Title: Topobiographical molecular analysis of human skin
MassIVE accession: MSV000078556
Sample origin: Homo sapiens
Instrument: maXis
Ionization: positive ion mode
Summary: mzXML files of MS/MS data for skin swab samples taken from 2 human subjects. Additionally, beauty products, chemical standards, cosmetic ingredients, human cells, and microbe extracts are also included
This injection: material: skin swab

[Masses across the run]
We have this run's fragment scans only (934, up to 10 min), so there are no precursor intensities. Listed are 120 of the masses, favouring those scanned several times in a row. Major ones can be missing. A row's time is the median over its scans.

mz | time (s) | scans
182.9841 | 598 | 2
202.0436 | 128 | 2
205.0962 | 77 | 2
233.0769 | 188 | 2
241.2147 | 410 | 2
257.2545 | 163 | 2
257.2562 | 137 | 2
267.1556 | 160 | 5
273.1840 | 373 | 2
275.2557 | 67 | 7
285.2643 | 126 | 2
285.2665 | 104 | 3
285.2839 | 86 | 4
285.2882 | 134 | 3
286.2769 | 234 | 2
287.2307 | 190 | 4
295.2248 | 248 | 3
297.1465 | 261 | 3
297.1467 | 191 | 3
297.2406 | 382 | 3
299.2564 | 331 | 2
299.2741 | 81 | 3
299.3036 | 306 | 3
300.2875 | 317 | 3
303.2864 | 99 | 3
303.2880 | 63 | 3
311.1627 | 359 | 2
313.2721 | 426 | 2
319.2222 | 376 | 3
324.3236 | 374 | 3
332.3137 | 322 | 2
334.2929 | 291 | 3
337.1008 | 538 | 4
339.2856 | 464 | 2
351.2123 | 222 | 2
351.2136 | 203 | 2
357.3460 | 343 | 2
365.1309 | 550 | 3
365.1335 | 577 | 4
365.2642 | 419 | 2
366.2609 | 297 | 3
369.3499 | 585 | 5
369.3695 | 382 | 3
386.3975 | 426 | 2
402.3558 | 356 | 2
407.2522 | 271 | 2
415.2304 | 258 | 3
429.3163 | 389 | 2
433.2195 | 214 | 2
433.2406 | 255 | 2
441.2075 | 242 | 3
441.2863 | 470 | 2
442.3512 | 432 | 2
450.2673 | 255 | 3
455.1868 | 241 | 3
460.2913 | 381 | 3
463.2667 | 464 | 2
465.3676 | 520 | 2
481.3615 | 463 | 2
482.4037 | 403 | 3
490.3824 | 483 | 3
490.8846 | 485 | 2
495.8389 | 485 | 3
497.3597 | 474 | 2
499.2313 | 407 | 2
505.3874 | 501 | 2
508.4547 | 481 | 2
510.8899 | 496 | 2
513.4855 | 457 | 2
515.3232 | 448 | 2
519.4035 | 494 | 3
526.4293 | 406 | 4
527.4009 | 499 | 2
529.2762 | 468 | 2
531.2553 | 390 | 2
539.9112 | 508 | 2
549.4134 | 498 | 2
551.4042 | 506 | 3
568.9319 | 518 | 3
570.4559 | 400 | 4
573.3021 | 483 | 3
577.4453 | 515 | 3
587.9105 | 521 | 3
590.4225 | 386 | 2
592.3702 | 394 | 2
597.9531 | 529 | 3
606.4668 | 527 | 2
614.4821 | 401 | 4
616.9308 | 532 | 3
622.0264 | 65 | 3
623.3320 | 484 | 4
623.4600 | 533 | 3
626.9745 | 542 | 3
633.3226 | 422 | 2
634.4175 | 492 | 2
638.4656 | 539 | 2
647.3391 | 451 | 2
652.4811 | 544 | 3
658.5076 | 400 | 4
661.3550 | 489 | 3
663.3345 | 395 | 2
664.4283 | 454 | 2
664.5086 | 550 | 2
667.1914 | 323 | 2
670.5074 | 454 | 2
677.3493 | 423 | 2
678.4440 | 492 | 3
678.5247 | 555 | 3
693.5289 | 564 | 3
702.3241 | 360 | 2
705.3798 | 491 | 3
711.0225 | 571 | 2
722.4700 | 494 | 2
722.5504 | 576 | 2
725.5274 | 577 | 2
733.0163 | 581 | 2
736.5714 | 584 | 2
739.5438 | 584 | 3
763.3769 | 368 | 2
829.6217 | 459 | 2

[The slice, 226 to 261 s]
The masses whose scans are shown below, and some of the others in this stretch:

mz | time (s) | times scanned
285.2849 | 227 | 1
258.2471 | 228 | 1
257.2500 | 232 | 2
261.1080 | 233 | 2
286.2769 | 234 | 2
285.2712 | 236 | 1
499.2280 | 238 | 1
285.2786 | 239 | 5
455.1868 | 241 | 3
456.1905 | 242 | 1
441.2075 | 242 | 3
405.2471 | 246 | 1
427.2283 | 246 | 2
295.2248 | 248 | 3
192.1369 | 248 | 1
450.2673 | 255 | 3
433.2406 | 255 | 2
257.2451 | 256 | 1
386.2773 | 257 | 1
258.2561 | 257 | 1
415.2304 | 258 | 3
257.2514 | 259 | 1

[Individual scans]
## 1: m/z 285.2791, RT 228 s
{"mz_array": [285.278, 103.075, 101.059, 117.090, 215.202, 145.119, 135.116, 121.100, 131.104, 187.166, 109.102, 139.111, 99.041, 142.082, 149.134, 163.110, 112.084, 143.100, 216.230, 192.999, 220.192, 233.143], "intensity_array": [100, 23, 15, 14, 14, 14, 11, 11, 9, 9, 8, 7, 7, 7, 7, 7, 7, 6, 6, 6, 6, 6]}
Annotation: Tentatively Methyl heptadecanoate, CCCCCCCCCCCCCCCCC(=O)OC or a related isomer (C18H36O2, [M+H]+).

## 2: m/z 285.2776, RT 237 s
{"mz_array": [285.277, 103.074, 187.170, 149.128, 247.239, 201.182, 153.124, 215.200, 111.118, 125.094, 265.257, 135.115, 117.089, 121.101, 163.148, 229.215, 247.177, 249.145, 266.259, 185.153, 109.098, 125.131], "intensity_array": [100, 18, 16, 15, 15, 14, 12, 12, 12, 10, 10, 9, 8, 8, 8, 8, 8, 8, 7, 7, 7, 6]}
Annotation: Tentative composition C18H37O2+.

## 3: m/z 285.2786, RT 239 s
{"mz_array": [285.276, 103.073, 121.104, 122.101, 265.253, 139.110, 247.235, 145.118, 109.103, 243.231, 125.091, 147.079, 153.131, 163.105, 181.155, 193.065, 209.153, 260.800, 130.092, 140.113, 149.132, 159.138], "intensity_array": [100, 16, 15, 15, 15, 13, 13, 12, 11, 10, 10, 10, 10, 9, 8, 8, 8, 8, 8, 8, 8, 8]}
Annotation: Tentative composition C18H37O2+. This scan alone may not settle the call.

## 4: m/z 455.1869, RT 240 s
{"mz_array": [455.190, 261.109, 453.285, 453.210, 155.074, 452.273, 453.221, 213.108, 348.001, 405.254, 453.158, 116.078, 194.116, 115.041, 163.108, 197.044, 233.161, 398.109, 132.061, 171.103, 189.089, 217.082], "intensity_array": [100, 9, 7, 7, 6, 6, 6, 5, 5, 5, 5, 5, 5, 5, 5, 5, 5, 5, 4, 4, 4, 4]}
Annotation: Ion formula C20H32NaO10+; adduct and structure open. This ion alone may not settle the call.

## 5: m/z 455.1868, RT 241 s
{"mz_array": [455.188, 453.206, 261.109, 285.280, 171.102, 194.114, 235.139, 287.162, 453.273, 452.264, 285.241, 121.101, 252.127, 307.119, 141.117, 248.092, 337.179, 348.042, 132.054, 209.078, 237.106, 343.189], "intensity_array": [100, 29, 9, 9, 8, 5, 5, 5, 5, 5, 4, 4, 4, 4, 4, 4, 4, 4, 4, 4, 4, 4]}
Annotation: Ion formula C20H32NaO10+; adduct and structure open. This ion alone may not settle the call.

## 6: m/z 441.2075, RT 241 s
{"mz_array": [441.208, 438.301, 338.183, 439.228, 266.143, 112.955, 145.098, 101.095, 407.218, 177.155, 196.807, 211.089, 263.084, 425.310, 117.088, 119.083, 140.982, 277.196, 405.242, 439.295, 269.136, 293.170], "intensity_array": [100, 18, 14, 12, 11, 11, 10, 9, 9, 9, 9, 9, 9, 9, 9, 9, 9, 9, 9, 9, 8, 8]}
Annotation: Ion formula C20H34NaO9+; adduct and structure open. This ion alone may not settle the call.

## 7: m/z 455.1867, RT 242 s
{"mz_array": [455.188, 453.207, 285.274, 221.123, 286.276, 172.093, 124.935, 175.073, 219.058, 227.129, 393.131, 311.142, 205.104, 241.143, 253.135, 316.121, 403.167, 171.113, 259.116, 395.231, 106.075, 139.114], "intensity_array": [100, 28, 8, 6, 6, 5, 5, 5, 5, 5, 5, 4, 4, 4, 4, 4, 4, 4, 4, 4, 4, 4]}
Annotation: Tentative composition C20H32NaO10+. This ion alone may not settle the call.

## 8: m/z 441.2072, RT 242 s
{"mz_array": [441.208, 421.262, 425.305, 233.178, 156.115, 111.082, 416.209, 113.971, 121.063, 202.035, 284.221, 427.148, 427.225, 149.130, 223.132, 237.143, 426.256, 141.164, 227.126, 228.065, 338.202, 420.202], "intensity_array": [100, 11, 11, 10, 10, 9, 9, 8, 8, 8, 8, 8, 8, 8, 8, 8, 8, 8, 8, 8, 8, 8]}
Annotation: Tentative composition C20H34NaO9+. This ion alone may not settle the call.

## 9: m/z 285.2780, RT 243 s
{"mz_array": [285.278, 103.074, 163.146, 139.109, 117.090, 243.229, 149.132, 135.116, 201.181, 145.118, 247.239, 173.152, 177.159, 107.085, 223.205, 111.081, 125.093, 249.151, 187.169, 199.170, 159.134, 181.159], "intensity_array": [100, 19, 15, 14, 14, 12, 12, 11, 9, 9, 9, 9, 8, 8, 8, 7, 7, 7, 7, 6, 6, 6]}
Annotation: Tentative composition C18H37O2+.

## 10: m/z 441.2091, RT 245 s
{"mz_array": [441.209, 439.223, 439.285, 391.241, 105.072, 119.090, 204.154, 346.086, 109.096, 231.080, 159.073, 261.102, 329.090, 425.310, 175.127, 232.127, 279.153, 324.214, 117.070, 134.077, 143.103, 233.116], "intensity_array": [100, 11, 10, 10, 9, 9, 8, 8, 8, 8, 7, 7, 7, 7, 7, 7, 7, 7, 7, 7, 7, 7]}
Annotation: Tentative composition C20H34NaO9+. This ion alone may not settle the call.

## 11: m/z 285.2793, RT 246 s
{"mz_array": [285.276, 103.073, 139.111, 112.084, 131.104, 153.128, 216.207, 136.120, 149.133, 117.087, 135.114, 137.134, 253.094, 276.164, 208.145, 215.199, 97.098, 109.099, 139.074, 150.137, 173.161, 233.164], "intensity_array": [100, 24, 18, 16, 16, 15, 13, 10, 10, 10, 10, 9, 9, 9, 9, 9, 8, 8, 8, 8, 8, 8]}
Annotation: Tentative composition C18H37O2+.

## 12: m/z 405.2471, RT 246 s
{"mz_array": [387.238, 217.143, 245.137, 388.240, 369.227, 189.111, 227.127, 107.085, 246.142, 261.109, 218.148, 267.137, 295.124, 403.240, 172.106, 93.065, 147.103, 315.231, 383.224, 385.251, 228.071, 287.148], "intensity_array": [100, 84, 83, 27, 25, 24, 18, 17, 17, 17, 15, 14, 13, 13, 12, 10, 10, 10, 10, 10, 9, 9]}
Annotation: Tentative composition C20H37O8+.
Fragment ions:
- 387.238 C20H35O7+ (H2O lost)
- 369.227 C20H33O6+ (2 H2O lost)
- 287.148 C14H23O6+
- 245.137 C12H21O5+
- 227.127 C12H19O4+
- 217.143 C11H21O4+
- 189.111 C9H17O4+
- 107.085 C8H11+

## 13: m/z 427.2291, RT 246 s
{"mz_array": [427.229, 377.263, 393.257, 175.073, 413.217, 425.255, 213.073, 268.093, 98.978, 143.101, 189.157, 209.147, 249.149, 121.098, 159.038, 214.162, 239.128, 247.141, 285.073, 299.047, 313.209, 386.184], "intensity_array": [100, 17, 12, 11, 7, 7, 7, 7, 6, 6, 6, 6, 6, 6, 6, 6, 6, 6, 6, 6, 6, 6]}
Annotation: Ion formula C20H36NaO8+; adduct and structure open. This ion alone may not settle the call.

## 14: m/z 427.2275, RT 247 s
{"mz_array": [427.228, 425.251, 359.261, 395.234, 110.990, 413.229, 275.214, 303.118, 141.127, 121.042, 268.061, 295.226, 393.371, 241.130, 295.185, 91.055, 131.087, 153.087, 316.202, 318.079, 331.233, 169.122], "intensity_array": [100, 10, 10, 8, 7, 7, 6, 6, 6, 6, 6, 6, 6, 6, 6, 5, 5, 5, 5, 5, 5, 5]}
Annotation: Ion formula C20H36NaO8+; adduct and structure open. This ion alone may not settle the call.

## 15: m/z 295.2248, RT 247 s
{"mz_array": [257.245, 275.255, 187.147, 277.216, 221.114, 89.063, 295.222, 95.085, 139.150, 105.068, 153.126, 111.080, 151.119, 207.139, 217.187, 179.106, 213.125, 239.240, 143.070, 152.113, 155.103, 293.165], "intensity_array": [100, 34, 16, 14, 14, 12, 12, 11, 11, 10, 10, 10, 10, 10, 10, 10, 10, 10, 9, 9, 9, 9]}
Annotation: Ion formula C18H31O3+; adduct and structure open. This scan alone may not settle the call. Much of the strong signal is not assigned to this ion.

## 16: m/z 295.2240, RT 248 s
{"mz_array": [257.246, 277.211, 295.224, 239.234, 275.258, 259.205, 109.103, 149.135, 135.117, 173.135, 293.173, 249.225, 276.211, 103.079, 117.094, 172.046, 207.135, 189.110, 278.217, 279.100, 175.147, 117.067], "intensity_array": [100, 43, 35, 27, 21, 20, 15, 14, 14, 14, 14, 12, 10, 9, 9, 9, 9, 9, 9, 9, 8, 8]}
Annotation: Tentative composition C18H31O3+. This scan alone may not settle the call. Much of the strong signal is not assigned to this ion.

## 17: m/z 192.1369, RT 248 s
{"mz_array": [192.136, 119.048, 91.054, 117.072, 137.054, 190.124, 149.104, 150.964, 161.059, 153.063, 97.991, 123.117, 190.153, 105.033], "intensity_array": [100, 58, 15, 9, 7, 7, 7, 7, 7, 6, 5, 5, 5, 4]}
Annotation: Tentative composition C12H18NO+. (p = 0.61). Likely class: Benzene and substituted derivatives.
Fragment ions:
- 192.136 C12H18NO+ precursor
- 123.117 C9H15+ (C3H3NO lost)
- 119.048 C8H7O+ (C4H11N lost)
- 105.033 C7H5O+ (C5H13N lost)
- 91.054 C7H7+

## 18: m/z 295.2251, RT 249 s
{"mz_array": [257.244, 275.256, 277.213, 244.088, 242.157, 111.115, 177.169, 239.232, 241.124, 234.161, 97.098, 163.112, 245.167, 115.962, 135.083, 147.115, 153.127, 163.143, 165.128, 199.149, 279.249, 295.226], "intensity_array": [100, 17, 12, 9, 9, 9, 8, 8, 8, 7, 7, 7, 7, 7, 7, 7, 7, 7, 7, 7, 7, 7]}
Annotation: Tentative composition C18H31O3+. This scan alone may not settle the call. Much of the strong signal is not assigned to this ion.

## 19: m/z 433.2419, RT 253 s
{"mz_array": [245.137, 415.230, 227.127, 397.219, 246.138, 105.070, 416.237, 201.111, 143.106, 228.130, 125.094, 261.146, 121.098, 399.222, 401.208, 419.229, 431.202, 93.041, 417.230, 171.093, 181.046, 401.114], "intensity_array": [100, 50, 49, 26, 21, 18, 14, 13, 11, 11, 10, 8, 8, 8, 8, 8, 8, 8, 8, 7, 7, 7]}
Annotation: Tentative composition C21H37O9+.
Fragment ions:
- 419.229 C20H35O9+ (CH2 lost)
- 415.230 C21H35O8+ (H2O lost)
- 397.219 C21H33O7+ (2 H2O lost)
- 245.137 C12H21O5+
- 227.127 C12H19O4+
- 201.111 C10H17O4+
- 143.106 C8H15O2+
- 125.094 C8H13O+
- 105.070 C8H9+

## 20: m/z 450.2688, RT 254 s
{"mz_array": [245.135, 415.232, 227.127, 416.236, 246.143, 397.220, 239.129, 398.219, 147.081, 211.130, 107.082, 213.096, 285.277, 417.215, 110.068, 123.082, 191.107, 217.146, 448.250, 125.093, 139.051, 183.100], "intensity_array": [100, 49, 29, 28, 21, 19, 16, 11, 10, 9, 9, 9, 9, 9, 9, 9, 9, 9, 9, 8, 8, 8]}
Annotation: Tentative composition C21H40NO9+.
Fragment ions:
- 415.232 C21H35O8+ (H2O + NH3 lost)
- 398.219 C20H32NO7+
- 397.220 C21H33O7+ (2 H2O + NH3 lost)
- 285.277 C18H37O2+
- 245.135 C12H21O5+
- 227.127 C12H19O4+
- 213.096 C7H17O7+
- 211.130 C12H19O3+
- 191.107 C12H15O2+
- 183.100 C10H15O3+
- 147.081 C10H11O+

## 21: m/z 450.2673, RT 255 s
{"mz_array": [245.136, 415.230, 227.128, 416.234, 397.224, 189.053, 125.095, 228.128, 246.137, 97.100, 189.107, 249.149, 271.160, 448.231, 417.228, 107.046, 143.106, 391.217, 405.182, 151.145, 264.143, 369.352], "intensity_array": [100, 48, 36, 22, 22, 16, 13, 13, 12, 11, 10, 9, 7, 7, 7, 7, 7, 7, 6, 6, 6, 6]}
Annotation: Tentative composition C21H40NO9+.
Fragment ions:
- 415.230 C21H35O8+ (H2O + NH3 lost)
- 397.224 C21H33O7+ (2 H2O + NH3 lost)
- 264.143 C11H22NO6+
- 245.136 C12H21O5+
- 227.128 C12H19O4+
- 189.053 C11H9O3+
- 143.106 C8H15O2+
- 125.095 C8H13O+
- 97.100 C7H13+

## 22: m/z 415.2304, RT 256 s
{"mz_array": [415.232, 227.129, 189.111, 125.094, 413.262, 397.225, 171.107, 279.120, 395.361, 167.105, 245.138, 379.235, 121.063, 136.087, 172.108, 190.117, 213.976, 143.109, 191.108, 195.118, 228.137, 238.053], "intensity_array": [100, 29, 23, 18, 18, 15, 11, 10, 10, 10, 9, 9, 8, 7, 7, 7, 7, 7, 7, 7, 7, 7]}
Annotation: Tentative composition C21H35O8+. May be an in-source fragment.

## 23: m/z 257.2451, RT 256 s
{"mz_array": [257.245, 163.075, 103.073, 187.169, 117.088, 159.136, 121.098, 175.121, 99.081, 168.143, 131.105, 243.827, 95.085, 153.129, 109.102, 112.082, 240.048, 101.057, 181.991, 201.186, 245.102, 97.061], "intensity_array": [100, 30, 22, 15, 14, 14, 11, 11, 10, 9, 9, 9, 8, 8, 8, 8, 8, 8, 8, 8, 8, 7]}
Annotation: Tentative composition C16H33O2+.

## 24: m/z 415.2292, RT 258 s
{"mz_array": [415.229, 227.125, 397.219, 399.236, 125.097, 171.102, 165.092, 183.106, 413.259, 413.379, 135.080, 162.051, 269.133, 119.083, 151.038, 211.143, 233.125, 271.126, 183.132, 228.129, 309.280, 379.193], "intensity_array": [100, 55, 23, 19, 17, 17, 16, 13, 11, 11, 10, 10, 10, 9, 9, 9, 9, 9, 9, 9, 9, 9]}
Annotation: Tentative composition C21H35O8+. May be an in-source fragment.

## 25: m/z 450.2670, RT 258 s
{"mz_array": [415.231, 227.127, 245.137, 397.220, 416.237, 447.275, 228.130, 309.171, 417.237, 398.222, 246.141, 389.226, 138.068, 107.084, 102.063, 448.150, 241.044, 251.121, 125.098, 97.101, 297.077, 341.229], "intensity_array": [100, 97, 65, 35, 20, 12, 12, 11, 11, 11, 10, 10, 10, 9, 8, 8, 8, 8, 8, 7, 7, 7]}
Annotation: Tentative composition C21H40NO9+.
Fragment ions:
- 415.231 C21H35O8+ (H2O + NH3 lost)
- 397.220 C21H33O7+ (2 H2O + NH3 lost)
- 341.229 C19H33O5+
- 245.137 C12H21O5+
- 227.127 C12H19O4+
- 107.084 C8H11+
- 97.101 C7H13+

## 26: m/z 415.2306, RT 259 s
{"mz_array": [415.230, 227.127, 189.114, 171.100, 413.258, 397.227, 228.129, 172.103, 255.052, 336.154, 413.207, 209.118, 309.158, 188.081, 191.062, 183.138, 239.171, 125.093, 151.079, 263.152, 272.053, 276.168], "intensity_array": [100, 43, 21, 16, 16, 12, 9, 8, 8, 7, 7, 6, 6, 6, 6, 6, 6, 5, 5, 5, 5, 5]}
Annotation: Tentative composition C21H35O8+. May be an in-source fragment.

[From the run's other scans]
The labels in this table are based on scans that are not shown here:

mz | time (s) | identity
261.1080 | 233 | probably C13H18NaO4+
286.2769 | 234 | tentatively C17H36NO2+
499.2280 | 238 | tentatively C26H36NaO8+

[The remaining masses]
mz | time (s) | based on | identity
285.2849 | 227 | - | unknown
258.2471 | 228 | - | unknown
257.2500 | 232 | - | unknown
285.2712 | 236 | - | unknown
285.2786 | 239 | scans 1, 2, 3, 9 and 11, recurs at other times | tentatively Methyl heptadecanoate or an isomer, C18H36O2 [M+H]+, often an added standard (perhaps background, or a peak's tail)
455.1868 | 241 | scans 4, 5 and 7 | probably C20H32NaO10+
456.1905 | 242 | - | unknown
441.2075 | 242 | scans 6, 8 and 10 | probably C20H34NaO9+
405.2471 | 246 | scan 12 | tentatively C20H37O8+
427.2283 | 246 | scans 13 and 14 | probably C20H36NaO8+
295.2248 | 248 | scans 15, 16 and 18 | probably C18H31O3+ (the spectrum may be mixed)
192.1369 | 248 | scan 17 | tentatively C12H18NO+
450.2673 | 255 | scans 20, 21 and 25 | tentatively C21H40NO9+
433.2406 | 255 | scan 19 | tentatively C21H37O9+
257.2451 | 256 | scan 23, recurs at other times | tentatively C16H33O2+ (perhaps background, or a peak's tail)
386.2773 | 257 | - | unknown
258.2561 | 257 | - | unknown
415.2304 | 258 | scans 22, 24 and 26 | tentatively C21H35O8+
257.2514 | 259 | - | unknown